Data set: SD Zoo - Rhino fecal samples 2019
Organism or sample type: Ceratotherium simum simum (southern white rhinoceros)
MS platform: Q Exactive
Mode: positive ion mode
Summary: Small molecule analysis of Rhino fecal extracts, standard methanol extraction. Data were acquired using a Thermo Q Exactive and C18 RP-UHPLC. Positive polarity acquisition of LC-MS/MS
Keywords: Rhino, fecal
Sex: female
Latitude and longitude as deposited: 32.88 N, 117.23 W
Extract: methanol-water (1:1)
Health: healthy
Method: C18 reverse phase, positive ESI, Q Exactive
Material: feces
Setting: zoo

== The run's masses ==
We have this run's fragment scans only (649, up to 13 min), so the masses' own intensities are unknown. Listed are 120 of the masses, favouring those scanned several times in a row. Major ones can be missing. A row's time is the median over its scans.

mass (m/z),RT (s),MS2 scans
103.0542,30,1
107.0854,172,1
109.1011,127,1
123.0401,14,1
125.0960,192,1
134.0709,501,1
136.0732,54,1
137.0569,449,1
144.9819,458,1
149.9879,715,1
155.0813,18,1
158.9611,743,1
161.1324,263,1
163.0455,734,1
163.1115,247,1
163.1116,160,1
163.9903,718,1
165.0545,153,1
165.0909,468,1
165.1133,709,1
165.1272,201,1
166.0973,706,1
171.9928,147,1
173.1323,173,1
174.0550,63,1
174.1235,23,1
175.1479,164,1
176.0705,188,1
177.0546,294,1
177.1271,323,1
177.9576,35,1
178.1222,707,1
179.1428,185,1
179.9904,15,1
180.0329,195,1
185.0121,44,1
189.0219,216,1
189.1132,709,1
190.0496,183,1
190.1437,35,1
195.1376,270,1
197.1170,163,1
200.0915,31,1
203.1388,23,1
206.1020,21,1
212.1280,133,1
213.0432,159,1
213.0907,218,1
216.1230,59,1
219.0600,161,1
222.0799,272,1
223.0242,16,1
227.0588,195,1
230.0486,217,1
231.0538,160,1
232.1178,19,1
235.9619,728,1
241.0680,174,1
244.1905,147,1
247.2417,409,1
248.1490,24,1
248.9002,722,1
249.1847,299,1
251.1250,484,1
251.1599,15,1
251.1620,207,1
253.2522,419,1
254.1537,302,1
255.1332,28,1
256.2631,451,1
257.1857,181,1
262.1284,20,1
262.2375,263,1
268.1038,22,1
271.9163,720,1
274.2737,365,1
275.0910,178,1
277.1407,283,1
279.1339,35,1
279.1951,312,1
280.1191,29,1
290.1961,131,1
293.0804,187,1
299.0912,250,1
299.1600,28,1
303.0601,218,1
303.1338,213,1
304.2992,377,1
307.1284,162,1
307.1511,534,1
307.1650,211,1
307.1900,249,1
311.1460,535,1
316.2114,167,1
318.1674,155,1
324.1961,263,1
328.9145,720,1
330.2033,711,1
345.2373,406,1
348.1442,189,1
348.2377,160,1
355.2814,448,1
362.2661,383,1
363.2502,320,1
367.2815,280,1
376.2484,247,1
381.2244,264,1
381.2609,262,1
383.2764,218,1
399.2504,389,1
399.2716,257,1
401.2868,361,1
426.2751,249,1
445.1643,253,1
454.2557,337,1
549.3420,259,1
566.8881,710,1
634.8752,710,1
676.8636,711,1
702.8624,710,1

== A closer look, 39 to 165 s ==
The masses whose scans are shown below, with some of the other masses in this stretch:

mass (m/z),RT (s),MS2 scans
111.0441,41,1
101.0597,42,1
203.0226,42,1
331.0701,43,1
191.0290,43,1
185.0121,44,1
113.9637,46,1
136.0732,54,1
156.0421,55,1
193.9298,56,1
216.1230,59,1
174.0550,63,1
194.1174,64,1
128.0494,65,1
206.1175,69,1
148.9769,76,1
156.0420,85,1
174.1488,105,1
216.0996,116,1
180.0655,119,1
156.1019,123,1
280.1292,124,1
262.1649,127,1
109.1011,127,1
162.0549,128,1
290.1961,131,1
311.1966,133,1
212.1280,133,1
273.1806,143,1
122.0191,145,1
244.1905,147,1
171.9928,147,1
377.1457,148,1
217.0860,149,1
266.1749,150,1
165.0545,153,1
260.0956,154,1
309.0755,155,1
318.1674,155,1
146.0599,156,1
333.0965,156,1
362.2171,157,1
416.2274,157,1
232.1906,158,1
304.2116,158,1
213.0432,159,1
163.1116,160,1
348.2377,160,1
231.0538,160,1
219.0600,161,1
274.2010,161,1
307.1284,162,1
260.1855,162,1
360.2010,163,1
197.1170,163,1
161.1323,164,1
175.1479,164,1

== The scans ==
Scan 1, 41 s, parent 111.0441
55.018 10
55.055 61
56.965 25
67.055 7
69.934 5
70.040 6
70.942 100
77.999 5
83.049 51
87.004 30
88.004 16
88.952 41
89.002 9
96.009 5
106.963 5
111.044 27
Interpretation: The ion is C6H7O2+.

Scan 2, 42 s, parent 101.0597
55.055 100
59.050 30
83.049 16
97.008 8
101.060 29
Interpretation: [M+H]+ of C5H8O2; best candidate, uncertain: 5-valerolactone, O=C1CCCCO1.
Structure candidates for C5H8O2 [M+H]+, most likely first:
- 64% 5-valerolactone, O=C1CCCCO1
- 5% Gamma-Valerolactone, CC1CCC(=O)O1
- 31% none of these
Assigned peaks:
- 55.055: C4H7+ (loss of CH2O2)
- 59.050: C3H7O+ (loss of C2H2O)
- 83.049: C5H7O+ (loss of H2O)
- 101.060: C5H9O2+ (precursor)

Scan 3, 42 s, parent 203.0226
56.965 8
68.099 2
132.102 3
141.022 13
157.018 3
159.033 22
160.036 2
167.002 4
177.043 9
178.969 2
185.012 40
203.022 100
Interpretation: Likely calcium adduct ion: CaC6H11O5+.

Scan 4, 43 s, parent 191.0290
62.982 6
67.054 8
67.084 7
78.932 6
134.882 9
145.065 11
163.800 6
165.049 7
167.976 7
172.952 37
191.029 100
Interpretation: Likely inorganic or metal-containing ion.

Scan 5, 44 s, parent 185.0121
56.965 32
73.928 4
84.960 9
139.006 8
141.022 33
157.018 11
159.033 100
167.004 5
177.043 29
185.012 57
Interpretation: Likely calcium adduct ion: CaC6H9O4+.

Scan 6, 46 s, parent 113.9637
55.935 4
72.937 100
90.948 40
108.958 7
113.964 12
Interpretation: Likely inorganic or metal-containing ion.

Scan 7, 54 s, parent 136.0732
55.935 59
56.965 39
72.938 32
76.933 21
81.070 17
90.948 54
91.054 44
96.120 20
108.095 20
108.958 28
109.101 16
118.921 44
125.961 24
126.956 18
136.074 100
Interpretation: Likely inorganic or metal-containing ion.

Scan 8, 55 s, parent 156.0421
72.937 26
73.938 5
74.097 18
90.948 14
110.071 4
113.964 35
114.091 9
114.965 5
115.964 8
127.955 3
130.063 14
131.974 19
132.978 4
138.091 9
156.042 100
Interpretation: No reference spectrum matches. No confident formula.

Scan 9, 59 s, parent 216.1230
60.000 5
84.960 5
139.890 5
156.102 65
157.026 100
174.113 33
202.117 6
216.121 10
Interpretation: Best ion formula, uncertain: C10H18NO4+.

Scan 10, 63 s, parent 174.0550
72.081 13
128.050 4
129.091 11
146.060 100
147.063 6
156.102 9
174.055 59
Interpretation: Ion C10H8NO2+, likely [M+H]+ of C10H7NO2; structure open.
Structure candidates for C10H7NO2 [M+H]+, most likely first:
- 24% 2-quinolinecarboxylic acid, O=C(O)c1ccc2ccccc2n1
- 76% none of these
Assigned peaks:
- 128.050: C9H6N+ (loss of CH2O2)
- 146.060: C9H8NO+ (loss of CO)
- 174.055: C10H8NO2+ (precursor)

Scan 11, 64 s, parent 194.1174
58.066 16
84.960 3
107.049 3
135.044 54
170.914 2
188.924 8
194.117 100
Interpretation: [M]+ of C11H16NO2; best candidate, uncertain: (4-carboxyphenyl)methyl-trimethylazanium, C[N+](C)(C)Cc1ccc(C(=O)O)cc1.
Structure candidates for C11H16NO2 [M]+, most likely first:
- 56% (4-carboxyphenyl)methyl-trimethylazanium, C[N+](C)(C)Cc1ccc(C(=O)O)cc1
- 6% (3-carboxyphenyl)methyl-trimethylazanium, C[N+](C)(C)Cc1cccc(C(=O)O)c1
- 38% none of these
Assigned peaks:
- 58.066: C3H8N+
- 107.049: C7H7O+ (loss of C4H9NO)
- 135.044: C8H7O2+ (loss of C3H9N)
- 194.117: C11H16NO2+ (precursor)

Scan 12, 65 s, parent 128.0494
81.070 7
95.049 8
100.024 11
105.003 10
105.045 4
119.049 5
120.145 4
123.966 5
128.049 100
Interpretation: Best ion formula, uncertain: C9H6N+. This ion alone may not settle the call.

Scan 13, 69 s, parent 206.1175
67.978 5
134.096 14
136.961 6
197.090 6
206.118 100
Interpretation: Ion C12H16NO2+, likely [M+H]+ of C12H15NO2; structure open.

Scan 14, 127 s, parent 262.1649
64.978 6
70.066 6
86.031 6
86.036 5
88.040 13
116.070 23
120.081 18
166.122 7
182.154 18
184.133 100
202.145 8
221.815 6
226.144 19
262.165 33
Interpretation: Ion C12H24NO5+, likely [M+H]+ of C12H23NO5; structure open.
Assigned peaks:
- 70.066: C4H8N+
- 88.040: C3H6NO2+
- 116.070: C5H10NO2+
- 120.081: C8H10N+
- 166.122: C10H16NO+
- 182.154: C11H20NO+ (loss of CH4O4)
- 184.133: C10H18NO2+ (loss of C2H6O3)
- 202.145: C10H20NO3+ (loss of C2H4O2)
- 226.144: C12H20NO3+ (loss of 2 H2O)
- 262.165: C12H24NO5+ (precursor)

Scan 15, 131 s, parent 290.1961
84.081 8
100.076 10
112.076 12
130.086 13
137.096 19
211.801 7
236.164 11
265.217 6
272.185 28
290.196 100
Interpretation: Ion C14H28NO5+, likely [M+H]+ of C14H27NO5; structure open.
Assigned peaks:
- 84.081: C5H10N+
- 100.076: C5H10NO+
- 112.076: C6H10NO+
- 130.086: C6H12NO2+
- 137.096: C9H13O+
- 236.164: C14H22NO2+ (loss of 3 H2O)
- 272.185: C14H26NO4+ (loss of H2O)
- 290.196: C14H28NO5+ (precursor)

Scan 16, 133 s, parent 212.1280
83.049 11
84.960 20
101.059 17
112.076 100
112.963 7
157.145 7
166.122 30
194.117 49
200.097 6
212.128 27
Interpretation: The ion is C11H18NO3+.
Assigned peaks:
- 83.049: C5H7O+
- 101.059: C5H9O2+
- 112.076: C6H10NO+
- 166.122: C10H16NO+ (loss of CH2O2)
- 194.117: C11H16NO2+ (loss of H2O)
- 212.128: C11H18NO3+ (precursor)

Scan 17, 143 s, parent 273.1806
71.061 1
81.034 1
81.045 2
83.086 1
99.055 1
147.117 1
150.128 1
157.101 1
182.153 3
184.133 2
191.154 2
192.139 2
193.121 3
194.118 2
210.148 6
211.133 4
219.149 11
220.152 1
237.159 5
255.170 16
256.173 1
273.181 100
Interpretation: Ion C13H25N2O4+, likely [M+H]+ of C13H24N2O4; structure open.
Assigned peaks:
- 71.061: C3H7N2+
- 81.034: C5H5O+
- 81.045: C4H5N2+
- 83.086: C6H11+
- 99.055: C4H7N2O+
- 147.117: C11H15+
- 150.128: C10H16N+
- 157.101: C12H13+
- 182.153: C11H20NO+ (loss of C2H5NO3)
- 184.133: C10H18NO2+ (loss of C3H7NO2)
- 191.154: C12H19N2+
- 192.139: C12H18NO+
- 194.118: C11H16NO2+
- 210.148: C12H20NO2+ (loss of CH5NO2)
- 211.133: C12H19O3+ (loss of CH6N2O)
- 219.149: C13H19N2O+ (loss of 3 H2O)
- 237.159: C13H21N2O2+ (loss of 2 H2O)
- 255.170: C13H23N2O3+ (loss of H2O)
- 273.181: C13H25N2O4+ (precursor)

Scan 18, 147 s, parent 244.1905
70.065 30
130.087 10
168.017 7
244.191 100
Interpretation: Ion C13H26NO3+, likely [M+H]+ of C13H25NO3; structure open.
Assigned peaks:
- 70.065: C4H8N+
- 130.087: C6H12NO2+
- 244.191: C13H26NO3+ (precursor)

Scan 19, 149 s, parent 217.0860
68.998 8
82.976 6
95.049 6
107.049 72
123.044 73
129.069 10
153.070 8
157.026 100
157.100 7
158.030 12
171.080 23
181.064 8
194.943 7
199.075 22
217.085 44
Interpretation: Best ion formula, uncertain: C13H13O3+.
Assigned peaks:
- 68.998: C3HO2+
- 95.049: C6H7O+
- 107.049: C7H7O+
- 123.044: C7H7O2+ (loss of C6H6O)
- 129.069: C10H9+ (loss of C3H4O3)
- 153.070: C12H9+ (loss of CH2O2 + H2O)
- 171.080: C12H11O+ (loss of CH2O2)
- 181.064: C13H9O+ (loss of 2 H2O)
- 199.075: C13H11O2+ (loss of H2O)
- 217.085: C13H13O3+ (precursor)

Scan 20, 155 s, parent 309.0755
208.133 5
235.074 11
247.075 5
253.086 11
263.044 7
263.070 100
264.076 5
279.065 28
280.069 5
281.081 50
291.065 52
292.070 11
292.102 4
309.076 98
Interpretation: The ion is C18H13O5+.
Assigned peaks:
- 247.075: C17H11O2+ (loss of CH2O3)
- 253.086: C16H13O3+ (loss of C2O2)
- 263.070: C17H11O3+ (loss of CH2O2)
- 279.065: C17H11O4+ (loss of CH2O)
- 281.081: C17H13O4+ (loss of CO)
- 291.065: C18H11O4+ (loss of H2O)
- 309.076: C18H13O5+ (precursor)

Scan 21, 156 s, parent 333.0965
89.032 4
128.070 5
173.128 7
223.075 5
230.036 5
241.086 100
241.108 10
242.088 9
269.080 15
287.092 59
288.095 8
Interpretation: Ion C17H17O7+, likely [M+H]+ of C17H16O7; structure open.
Assigned peaks:
- 223.075: C15H11O2+
- 241.086: C15H13O3+ (loss of C2H4O4)
- 269.080: C16H13O4+ (loss of CH2O2 + H2O)
- 287.092: C16H15O5+ (loss of CH2O2)

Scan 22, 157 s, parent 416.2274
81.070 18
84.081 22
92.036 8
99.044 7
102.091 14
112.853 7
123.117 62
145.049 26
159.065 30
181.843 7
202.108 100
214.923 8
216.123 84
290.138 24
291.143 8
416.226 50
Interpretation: Ion C20H34NO8+, likely [M+H]+ of C20H33NO8; structure open.
Assigned peaks:
- 81.070: C6H9+
- 84.081: C5H10N+
- 99.044: C5H7O2+
- 102.091: C5H12NO+
- 123.117: C9H15+
- 145.049: C6H9O4+
- 159.065: C7H11O4+
- 202.108: C9H16NO4+
- 216.123: C10H18NO4+
- 416.226: C20H34NO8+ (precursor)

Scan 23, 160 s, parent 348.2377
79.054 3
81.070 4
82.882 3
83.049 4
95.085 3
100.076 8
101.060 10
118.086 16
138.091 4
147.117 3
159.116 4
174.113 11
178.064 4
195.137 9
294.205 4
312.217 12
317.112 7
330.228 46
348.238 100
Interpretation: Ion C17H34NO6+, likely [M+H]+ of C17H33NO6; structure open.
Assigned peaks:
- 79.054: C6H7+
- 81.070: C6H9+
- 83.049: C5H7O+
- 95.085: C7H11+
- 100.076: C5H10NO+
- 101.060: C5H9O2+
- 118.086: C5H12NO2+
- 138.091: C8H12NO+
- 147.117: C11H15+
- 159.116: C12H15+
- 174.113: C8H16NO3+
- 294.205: C17H28NO3+ (loss of 3 H2O)
- 312.217: C17H30NO4+ (loss of 2 H2O)
- 330.228: C17H32NO5+ (loss of H2O)
- 348.238: C17H34NO6+ (precursor)

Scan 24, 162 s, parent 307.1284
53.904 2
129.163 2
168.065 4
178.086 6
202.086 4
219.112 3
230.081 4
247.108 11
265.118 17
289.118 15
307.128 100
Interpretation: Ion C15H19N2O5+, likely [M+H]+ of C15H18N2O5; structure open.
Assigned peaks:
- 168.065: C8H10NO3+
- 178.086: C10H12NO2+
- 202.086: C12H12NO2+
- 219.112: C12H15N2O2+ (loss of C3H4O3)
- 230.081: C13H12NO3+ (loss of C2H7NO2)
- 247.108: C13H15N2O3+ (loss of C2H4O2)
- 265.118: C13H17N2O4+ (loss of C2H2O)
- 289.118: C15H17N2O4+ (loss of H2O)
- 307.128: C15H19N2O5+ (precursor)

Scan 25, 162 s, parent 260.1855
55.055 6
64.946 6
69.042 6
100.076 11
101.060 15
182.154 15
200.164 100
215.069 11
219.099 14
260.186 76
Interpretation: The ion is C13H26NO4+.
Assigned peaks:
- 55.055: C4H7+
- 100.076: C5H10NO+
- 101.060: C5H9O2+
- 182.154: C11H20NO+ (loss of C2H6O3)
- 200.164: C11H22NO2+ (loss of C2H4O2)
- 260.186: C13H26NO4+ (precursor)

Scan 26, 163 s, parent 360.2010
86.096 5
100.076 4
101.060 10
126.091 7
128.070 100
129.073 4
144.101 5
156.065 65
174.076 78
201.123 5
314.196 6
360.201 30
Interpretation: Ion C17H30NO7+, likely [M+H]+ of C17H29NO7; structure open. Likely class: Carboxylic acids and derivatives.
Assigned peaks:
- 86.096: C5H12N+
- 100.076: C5H10NO+
- 101.060: C5H9O2+
- 126.091: C7H12NO+
- 128.070: C6H10NO2+
- 144.101: C7H14NO2+
- 156.065: C7H10NO3+
- 174.076: C7H12NO4+
- 314.196: C16H28NO5+ (loss of CH2O2)
- 360.201: C17H30NO7+ (precursor)

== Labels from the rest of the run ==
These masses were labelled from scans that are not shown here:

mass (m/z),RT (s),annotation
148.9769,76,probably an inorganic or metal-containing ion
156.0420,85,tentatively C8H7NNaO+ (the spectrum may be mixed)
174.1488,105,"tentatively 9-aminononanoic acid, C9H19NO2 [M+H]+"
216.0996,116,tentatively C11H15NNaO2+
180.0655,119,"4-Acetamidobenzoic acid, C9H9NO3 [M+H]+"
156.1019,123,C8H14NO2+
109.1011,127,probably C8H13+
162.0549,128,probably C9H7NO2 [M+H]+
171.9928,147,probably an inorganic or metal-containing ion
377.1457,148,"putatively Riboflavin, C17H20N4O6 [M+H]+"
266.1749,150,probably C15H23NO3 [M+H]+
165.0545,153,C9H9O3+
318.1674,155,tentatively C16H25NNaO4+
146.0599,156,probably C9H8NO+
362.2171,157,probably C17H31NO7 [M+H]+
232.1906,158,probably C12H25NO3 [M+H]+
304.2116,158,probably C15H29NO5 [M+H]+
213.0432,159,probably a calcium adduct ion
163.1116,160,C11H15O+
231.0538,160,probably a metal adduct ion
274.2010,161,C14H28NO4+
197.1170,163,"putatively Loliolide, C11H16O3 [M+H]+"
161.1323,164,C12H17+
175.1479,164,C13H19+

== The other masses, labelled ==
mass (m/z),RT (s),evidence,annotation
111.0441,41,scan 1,probably C6H7O2+
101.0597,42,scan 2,"tentatively 5-valerolactone, C5H8O2 [M+H]+"
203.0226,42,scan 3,probably a calcium adduct ion
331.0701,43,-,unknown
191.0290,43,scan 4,probably an inorganic or metal-containing ion
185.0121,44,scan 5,probably a calcium adduct ion
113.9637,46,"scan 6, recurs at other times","probably an inorganic or metal-containing ion (perhaps background, or a peak's tail)"
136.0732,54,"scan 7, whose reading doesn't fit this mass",unknown
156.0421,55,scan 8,unknown
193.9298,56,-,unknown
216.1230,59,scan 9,tentatively C10H18NO4+
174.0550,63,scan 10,probably C10H7NO2 [M+H]+
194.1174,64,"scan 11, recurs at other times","tentatively (4-carboxyphenyl)methyl-trimethylazanium, C11H16NO2 [M]+, usually a lab contaminant (perhaps background, or a peak's tail)"
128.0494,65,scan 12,tentatively C9H6N+
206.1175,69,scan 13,probably C12H15NO2 [M+H]+
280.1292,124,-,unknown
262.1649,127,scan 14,probably C12H23NO5 [M+H]+
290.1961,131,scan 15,probably C14H27NO5 [M+H]+
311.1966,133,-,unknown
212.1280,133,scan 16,C11H18NO3+
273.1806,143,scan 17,probably C13H24N2O4 [M+H]+
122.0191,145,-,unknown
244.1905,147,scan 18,probably C13H25NO3 [M+H]+
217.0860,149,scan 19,tentatively C13H13O3+
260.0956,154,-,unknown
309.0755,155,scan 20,C18H13O5+
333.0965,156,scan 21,probably C17H16O7 [M+H]+
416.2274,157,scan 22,probably C20H33NO8 [M+H]+
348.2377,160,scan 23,probably C17H33NO6 [M+H]+
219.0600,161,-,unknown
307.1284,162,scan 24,probably C15H18N2O5 [M+H]+
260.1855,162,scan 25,C13H26NO4+
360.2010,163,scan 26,probably C17H29NO7 [M+H]+